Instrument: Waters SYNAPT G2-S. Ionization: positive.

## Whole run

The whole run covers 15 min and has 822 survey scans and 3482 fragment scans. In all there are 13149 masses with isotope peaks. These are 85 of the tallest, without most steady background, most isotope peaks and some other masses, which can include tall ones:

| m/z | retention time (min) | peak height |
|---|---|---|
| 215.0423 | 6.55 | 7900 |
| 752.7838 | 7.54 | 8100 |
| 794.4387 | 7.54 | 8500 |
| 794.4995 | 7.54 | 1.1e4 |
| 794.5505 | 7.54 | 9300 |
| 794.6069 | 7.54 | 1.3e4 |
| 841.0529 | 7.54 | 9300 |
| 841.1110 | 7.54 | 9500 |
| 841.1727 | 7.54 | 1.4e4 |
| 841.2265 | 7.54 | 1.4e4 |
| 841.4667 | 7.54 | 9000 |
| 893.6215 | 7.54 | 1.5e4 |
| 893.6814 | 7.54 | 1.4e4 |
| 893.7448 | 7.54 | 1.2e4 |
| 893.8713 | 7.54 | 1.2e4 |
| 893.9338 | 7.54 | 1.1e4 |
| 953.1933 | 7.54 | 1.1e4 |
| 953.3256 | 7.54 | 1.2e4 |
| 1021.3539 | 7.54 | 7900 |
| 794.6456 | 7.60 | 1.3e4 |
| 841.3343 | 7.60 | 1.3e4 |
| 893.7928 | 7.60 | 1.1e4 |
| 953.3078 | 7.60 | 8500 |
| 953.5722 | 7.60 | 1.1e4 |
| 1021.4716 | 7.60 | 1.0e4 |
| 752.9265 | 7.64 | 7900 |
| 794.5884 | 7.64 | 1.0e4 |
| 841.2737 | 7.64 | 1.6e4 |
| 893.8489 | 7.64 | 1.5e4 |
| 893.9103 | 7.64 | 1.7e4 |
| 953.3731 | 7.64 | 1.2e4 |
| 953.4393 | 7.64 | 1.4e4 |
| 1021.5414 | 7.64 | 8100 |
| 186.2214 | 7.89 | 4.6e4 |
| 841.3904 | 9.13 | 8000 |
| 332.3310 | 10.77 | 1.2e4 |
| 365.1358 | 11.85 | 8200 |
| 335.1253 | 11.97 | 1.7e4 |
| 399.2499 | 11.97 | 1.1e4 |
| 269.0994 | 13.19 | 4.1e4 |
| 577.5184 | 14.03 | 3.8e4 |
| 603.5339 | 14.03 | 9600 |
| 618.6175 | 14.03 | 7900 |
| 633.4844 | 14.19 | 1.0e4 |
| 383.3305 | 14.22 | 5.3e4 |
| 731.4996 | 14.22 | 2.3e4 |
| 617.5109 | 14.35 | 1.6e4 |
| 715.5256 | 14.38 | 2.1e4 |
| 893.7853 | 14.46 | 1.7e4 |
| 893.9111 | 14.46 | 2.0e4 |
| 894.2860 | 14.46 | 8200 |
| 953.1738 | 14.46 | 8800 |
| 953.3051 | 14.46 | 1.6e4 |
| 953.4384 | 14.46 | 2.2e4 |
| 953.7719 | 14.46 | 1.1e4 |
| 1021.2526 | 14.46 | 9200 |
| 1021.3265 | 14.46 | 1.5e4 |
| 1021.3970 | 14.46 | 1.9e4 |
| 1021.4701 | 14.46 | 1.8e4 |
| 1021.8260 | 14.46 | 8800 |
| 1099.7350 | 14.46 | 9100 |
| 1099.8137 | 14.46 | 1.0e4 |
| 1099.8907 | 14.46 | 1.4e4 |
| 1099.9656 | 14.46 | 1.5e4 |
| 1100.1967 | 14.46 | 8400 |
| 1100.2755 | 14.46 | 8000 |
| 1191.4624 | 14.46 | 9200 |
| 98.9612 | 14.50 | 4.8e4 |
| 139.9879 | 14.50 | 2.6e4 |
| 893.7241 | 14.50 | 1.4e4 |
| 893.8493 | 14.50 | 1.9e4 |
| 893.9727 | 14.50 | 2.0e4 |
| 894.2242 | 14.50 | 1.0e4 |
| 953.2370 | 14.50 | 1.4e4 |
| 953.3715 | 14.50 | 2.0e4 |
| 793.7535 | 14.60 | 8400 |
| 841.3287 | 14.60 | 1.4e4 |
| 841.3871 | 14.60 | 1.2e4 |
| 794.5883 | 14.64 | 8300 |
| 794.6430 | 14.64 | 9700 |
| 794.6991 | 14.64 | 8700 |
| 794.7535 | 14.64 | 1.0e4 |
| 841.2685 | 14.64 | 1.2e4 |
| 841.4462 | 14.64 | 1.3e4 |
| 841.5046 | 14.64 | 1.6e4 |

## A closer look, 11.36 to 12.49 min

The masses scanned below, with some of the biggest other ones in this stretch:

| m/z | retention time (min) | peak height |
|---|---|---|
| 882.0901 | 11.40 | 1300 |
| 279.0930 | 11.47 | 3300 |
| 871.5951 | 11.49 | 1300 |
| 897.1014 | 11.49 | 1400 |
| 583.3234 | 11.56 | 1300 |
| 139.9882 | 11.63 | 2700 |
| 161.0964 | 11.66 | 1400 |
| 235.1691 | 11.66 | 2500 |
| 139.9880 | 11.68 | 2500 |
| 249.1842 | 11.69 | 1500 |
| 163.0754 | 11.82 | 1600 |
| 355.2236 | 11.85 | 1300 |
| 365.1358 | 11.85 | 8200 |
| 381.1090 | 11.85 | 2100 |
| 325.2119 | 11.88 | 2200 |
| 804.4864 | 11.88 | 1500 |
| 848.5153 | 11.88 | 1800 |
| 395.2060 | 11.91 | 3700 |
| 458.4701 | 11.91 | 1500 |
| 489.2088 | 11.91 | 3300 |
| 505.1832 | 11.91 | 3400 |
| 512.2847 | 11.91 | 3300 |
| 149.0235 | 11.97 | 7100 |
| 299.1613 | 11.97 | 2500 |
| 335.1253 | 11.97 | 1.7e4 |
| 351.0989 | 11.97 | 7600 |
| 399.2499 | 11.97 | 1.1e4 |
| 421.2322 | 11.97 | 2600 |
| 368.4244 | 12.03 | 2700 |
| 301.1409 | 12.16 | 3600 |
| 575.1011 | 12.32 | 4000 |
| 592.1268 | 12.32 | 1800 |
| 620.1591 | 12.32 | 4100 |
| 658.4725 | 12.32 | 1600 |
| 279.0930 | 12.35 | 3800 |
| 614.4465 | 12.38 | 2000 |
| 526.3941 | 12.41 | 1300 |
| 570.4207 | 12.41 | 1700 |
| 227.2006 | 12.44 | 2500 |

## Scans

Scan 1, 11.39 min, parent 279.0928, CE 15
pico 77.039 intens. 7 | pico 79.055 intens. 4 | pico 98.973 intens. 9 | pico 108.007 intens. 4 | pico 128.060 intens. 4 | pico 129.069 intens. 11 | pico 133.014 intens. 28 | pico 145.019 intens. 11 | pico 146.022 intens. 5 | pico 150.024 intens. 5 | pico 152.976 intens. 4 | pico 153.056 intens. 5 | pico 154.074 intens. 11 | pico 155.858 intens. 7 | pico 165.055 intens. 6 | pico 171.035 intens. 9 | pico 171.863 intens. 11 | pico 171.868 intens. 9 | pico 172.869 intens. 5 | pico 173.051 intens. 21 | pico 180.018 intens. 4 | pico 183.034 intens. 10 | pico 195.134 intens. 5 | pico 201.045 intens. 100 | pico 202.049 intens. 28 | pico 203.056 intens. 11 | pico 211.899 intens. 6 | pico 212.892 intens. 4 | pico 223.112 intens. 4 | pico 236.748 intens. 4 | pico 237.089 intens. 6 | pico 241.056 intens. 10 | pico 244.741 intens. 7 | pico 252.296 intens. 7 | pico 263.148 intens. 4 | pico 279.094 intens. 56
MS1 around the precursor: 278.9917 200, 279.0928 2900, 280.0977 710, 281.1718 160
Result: Triphenylphosphine oxide, O=P(c1ccccc1)(c1ccccc1)c1ccccc1; C18H15OP, [M+H]+. No standard was run. Likely class: Benzene and substituted derivatives.
Peak formulas, by exact mass:
- 201.045 = C12H10OP+ (*P(=O)(c1ccccc1)c1ccccc1)
- 279.094 = C18H16OP+ (precursor)
Ranked candidates for C18H15OP [M+H]+:
- 1.00 Triphenylphosphine oxide, O=P(c1ccccc1)(c1ccccc1)c1ccccc1
- 0.00 other

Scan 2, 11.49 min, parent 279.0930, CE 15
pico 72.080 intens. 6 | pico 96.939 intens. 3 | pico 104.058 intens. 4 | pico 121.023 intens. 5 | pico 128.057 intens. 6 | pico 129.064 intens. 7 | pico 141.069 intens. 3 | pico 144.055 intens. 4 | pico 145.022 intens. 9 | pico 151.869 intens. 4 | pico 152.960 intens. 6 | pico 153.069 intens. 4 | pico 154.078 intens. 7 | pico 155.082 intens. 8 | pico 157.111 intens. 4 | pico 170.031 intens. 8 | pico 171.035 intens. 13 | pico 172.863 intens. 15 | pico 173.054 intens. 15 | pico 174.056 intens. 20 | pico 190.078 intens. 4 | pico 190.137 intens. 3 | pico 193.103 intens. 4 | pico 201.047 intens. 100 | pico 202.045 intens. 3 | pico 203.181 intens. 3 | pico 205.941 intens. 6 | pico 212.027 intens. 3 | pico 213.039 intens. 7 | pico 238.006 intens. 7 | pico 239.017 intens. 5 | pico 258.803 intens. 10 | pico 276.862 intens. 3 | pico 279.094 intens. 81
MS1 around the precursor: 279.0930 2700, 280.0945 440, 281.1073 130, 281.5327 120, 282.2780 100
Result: Triphenylphosphine oxide, O=P(c1ccccc1)(c1ccccc1)c1ccccc1; C18H15OP, [M+H]+. No standard was run. Likely class: Benzene and substituted derivatives.
Peak formulas, by exact mass:
- 201.047 = C12H10OP+ (*P(=O)(c1ccccc1)c1ccccc1)
- 279.094 = C18H16OP+ (precursor)
Ranked candidates for C18H15OP [M+H]+:
- 1.00 Triphenylphosphine oxide, O=P(c1ccccc1)(c1ccccc1)c1ccccc1
- 0.00 other

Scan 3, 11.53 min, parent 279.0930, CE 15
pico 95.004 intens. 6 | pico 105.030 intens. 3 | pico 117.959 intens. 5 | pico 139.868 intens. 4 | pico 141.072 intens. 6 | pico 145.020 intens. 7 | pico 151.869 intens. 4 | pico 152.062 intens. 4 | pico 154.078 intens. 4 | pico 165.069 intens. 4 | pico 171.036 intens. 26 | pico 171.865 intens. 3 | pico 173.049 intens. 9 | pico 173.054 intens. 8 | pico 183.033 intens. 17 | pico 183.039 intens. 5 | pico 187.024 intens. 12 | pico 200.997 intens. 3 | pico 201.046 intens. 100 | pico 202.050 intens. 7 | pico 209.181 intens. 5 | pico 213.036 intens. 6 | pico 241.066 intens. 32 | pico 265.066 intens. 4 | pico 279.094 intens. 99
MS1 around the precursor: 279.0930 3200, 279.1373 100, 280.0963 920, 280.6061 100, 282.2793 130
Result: Triphenylphosphine oxide, O=P(c1ccccc1)(c1ccccc1)c1ccccc1; C18H15OP, [M+H]+. No standard was run. Likely class: Benzene and substituted derivatives.
Peak formulas, by exact mass:
- 201.046 = C12H10OP+ (*P(=O)(c1ccccc1)c1ccccc1)
- 279.094 = C18H16OP+ (precursor)
Ranked candidates for C18H15OP [M+H]+:
- 1.00 Triphenylphosphine oxide, O=P(c1ccccc1)(c1ccccc1)c1ccccc1
- 0.00 other

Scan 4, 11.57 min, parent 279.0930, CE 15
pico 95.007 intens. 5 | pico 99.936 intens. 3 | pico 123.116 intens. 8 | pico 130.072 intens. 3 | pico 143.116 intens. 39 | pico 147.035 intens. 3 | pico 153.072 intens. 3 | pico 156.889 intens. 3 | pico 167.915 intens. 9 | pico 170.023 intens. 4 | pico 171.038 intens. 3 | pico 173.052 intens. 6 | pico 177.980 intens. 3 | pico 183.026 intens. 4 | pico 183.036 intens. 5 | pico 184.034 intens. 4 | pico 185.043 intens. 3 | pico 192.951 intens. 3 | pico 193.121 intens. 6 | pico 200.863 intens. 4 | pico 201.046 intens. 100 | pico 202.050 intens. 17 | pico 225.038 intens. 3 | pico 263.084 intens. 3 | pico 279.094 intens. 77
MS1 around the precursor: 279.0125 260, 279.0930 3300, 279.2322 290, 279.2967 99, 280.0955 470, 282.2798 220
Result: [M+H]+ of C18H15OP; best candidate, uncertain: Triphenylphosphine oxide, O=P(c1ccccc1)(c1ccccc1)c1ccccc1. Likely class: Benzene and substituted derivatives.
Peak formulas, by exact mass:
- 201.046 = C12H10OP+
- 279.094 = C18H16OP+ (precursor)
Ranked candidates for C18H15OP [M+H]+:
- 0.62 Triphenylphosphine oxide, O=P(c1ccccc1)(c1ccccc1)c1ccccc1
- 0.38 other

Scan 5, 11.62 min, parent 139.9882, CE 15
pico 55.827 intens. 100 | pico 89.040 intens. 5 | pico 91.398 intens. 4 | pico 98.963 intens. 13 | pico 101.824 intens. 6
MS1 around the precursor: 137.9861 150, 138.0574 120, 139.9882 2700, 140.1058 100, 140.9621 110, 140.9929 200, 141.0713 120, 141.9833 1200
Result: Reads as inorganic or metal-containing ion. A better scan would help confirm this.

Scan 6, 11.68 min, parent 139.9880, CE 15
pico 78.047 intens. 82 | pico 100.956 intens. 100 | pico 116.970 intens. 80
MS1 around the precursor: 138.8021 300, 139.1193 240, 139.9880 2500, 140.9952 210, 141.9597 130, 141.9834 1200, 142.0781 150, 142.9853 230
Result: Reads as inorganic or metal-containing ion. A better scan would help confirm this.

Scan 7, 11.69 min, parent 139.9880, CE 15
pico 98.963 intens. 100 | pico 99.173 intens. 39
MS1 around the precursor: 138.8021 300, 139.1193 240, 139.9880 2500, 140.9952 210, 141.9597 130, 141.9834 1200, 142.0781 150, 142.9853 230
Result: Reads as inorganic or metal-containing ion. A better scan would help confirm this.

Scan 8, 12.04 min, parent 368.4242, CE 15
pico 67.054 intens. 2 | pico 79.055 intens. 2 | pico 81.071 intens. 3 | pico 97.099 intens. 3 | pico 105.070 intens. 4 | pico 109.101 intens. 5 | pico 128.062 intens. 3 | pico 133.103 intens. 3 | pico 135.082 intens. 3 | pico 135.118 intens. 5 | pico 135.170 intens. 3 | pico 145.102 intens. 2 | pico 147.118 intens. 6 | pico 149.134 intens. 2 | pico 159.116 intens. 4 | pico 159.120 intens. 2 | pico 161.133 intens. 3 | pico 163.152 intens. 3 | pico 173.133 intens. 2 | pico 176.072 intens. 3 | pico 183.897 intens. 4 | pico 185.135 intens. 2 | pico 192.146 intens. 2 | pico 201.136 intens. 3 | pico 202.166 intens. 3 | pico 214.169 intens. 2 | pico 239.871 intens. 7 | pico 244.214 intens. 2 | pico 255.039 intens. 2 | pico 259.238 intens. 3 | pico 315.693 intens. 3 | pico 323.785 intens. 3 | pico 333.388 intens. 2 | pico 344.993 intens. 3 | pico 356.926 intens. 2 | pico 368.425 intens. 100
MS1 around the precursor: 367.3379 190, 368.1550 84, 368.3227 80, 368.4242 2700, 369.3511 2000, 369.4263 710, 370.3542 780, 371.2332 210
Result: Ion formula probably C25H54N+. The call may need more than this one scan.

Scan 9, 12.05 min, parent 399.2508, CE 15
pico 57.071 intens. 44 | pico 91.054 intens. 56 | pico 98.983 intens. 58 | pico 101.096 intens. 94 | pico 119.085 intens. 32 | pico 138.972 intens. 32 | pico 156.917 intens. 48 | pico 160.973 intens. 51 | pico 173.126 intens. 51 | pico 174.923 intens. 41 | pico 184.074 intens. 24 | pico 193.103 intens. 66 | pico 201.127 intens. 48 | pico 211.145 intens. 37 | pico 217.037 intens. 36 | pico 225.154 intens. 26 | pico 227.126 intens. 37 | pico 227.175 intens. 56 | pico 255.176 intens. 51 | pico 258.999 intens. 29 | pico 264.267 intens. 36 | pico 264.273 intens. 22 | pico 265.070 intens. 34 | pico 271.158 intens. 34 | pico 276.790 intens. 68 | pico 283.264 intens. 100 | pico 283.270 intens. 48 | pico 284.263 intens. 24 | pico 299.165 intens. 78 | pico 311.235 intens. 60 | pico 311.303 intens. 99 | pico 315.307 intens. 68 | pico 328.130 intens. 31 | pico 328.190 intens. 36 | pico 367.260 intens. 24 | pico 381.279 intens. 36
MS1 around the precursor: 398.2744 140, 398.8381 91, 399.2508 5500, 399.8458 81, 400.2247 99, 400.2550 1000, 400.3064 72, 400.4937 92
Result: Composition C18H40O7P+; not identified further. A better scan would help confirm this. Some main peaks are unassigned, so the spectrum may be mixed.

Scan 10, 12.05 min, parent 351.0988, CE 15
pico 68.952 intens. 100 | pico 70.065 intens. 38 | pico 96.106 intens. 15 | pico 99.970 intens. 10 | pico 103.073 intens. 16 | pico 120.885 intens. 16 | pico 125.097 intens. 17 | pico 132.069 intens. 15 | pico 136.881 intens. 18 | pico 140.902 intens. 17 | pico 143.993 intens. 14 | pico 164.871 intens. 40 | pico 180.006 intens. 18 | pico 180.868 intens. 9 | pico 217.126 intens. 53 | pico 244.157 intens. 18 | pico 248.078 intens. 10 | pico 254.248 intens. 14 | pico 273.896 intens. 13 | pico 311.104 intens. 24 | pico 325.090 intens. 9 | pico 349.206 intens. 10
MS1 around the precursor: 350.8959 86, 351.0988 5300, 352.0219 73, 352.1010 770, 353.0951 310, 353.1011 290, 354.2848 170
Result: No formula scored well. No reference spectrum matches.

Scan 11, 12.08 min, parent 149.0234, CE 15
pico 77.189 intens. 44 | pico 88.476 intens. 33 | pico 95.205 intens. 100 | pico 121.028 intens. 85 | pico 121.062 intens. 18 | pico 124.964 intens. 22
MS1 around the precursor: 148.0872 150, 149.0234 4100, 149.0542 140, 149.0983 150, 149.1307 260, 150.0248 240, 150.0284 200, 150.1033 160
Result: Ion formula probably C8H5O3+. Some main peaks are unassigned, so the spectrum may be mixed.

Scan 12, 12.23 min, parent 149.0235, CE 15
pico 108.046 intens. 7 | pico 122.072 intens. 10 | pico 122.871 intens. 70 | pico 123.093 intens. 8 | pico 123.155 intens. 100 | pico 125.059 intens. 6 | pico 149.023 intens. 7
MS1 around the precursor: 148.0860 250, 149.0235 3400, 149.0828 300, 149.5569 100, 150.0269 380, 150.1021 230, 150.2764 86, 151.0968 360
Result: Ion formula probably C8H5O3+. A better scan would help confirm this. Some main peaks are unassigned, so the spectrum may be mixed.

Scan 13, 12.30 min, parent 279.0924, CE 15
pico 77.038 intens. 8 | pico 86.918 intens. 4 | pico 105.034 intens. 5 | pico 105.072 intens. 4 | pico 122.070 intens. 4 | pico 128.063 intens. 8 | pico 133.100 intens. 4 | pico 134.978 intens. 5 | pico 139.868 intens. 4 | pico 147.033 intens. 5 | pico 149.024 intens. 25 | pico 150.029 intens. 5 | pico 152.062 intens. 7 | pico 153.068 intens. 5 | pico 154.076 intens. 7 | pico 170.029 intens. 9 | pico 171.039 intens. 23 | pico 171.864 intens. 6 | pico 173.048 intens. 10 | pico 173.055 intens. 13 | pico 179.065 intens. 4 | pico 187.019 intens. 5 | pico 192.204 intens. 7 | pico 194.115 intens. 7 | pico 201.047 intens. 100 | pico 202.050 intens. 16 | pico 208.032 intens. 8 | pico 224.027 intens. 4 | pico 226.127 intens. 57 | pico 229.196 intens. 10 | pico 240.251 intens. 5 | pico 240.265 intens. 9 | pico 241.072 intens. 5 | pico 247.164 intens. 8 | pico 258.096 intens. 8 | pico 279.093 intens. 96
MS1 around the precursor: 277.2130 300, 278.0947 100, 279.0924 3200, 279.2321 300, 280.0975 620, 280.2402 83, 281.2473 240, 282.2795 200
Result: Triphenylphosphine oxide, O=P(c1ccccc1)(c1ccccc1)c1ccccc1; C18H15OP, [M+H]+. No standard was run.

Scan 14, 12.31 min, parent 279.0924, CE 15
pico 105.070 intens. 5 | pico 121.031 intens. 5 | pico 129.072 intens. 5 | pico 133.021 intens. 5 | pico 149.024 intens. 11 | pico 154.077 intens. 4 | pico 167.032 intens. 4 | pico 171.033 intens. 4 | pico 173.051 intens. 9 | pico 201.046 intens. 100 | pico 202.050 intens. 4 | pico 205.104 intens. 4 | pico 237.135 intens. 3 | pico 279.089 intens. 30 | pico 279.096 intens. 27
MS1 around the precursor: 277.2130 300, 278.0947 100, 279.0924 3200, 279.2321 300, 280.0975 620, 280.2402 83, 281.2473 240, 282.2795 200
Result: Triphenylphosphine oxide, O=P(c1ccccc1)(c1ccccc1)c1ccccc1; C18H15OP, [M+H]+. No standard was run. Likely class: Benzene and substituted derivatives.
Peak formulas, by exact mass:
- 201.046 = C12H10OP+ (*P(=O)(c1ccccc1)c1ccccc1)
- 279.089 = C18H16OP+ (precursor)
Ranked candidates for C18H15OP [M+H]+:
- 1.00 Triphenylphosphine oxide, O=P(c1ccccc1)(c1ccccc1)c1ccccc1
- 0.00 other

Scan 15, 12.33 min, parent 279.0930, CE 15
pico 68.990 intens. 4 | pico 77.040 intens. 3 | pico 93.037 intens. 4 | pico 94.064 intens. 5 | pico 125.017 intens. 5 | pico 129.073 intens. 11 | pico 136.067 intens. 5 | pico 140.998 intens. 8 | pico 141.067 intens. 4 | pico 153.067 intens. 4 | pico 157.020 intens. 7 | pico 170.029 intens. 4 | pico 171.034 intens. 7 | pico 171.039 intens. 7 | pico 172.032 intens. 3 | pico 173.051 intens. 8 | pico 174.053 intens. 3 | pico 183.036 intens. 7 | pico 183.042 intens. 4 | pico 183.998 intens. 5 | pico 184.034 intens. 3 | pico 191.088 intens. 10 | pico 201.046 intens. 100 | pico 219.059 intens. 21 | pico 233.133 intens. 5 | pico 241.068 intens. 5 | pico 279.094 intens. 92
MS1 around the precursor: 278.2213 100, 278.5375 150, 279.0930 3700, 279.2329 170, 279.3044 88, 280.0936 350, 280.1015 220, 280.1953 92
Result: Triphenylphosphine oxide, O=P(c1ccccc1)(c1ccccc1)c1ccccc1; C18H15OP, [M+H]+. No standard was run. Likely class: Benzene and substituted derivatives.
Peak formulas, by exact mass:
- 201.046 = C12H10OP+ (*P(=O)(c1ccccc1)c1ccccc1)
- 279.094 = C18H16OP+ (precursor)
Ranked candidates for C18H15OP [M+H]+:
- 0.95 Triphenylphosphine oxide, O=P(c1ccccc1)(c1ccccc1)c1ccccc1
- 0.05 other

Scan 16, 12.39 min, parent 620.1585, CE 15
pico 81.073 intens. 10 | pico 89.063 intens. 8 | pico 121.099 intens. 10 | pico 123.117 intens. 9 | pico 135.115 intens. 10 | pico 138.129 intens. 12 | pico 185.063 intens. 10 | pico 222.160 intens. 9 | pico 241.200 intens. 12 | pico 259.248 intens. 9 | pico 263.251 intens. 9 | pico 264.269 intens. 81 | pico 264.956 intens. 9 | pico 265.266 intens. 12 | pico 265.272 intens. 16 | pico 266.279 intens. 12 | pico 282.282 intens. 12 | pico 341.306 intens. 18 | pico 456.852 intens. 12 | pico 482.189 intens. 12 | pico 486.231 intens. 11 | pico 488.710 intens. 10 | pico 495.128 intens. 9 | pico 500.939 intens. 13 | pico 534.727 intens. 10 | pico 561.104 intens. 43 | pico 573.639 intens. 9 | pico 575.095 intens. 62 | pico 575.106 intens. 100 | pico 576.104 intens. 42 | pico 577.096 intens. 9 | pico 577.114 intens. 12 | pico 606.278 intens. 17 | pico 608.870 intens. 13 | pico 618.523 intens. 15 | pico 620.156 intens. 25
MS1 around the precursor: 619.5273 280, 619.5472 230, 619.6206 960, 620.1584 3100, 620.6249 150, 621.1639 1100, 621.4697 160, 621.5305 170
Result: Mass differences fit C2H7N to 575.095. No formula scored well. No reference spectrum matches.

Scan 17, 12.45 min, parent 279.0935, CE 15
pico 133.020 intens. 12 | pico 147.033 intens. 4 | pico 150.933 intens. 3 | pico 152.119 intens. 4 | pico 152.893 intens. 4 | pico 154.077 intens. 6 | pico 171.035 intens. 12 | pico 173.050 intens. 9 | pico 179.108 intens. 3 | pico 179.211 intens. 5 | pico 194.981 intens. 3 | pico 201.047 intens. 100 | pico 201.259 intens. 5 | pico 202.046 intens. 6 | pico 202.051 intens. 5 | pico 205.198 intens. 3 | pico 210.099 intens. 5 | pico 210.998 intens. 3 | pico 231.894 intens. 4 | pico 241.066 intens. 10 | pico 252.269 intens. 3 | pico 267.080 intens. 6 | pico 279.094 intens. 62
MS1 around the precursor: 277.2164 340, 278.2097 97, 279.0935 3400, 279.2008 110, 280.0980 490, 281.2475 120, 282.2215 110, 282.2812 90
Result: Triphenylphosphine oxide, O=P(c1ccccc1)(c1ccccc1)c1ccccc1; C18H15OP, [M+H]+. No standard was run. Likely class: Benzene and substituted derivatives.
Peak formulas, by exact mass:
- 201.047 = C12H10OP+ (*P(=O)(c1ccccc1)c1ccccc1)
- 279.094 = C18H16OP+ (precursor)
Ranked candidates for C18H15OP [M+H]+:
- 0.92 Triphenylphosphine oxide, O=P(c1ccccc1)(c1ccccc1)c1ccccc1
- 0.08 other

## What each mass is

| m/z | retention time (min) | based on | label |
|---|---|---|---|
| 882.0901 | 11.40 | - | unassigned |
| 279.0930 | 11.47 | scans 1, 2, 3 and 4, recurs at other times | Triphenylphosphine oxide, C18H15OP [M+H]+, usually a lab contaminant (perhaps background, or a peak's tail) |
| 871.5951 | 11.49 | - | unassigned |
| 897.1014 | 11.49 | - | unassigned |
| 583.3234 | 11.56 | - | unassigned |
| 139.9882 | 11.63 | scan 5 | probably an inorganic or metal-containing ion |
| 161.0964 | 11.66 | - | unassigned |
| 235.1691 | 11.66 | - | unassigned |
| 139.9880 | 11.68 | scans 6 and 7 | probably an inorganic or metal-containing ion |
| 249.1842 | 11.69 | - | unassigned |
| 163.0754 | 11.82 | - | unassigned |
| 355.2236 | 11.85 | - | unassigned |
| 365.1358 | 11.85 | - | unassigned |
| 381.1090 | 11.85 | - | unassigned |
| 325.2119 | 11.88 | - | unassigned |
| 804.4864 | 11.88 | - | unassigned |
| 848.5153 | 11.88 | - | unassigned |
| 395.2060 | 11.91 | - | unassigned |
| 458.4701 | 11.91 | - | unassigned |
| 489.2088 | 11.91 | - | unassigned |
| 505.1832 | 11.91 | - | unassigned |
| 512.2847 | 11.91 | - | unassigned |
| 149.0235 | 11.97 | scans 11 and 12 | tentatively C8H5O3+ (the spectrum may be mixed) |
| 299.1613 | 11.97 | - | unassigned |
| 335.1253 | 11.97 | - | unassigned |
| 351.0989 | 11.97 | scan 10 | unassigned |
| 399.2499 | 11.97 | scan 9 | probably C18H40O7P+ (the spectrum may be mixed) |
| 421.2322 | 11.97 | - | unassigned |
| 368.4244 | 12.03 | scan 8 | tentatively C25H54N+ |
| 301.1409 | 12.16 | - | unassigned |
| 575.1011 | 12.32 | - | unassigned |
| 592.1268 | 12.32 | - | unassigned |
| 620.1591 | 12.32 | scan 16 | unassigned |
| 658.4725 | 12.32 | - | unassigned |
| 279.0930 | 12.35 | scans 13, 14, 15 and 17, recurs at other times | likely Triphenylphosphine oxide, C18H15OP [M+H]+, usually a lab contaminant (perhaps background, or a peak's tail) |
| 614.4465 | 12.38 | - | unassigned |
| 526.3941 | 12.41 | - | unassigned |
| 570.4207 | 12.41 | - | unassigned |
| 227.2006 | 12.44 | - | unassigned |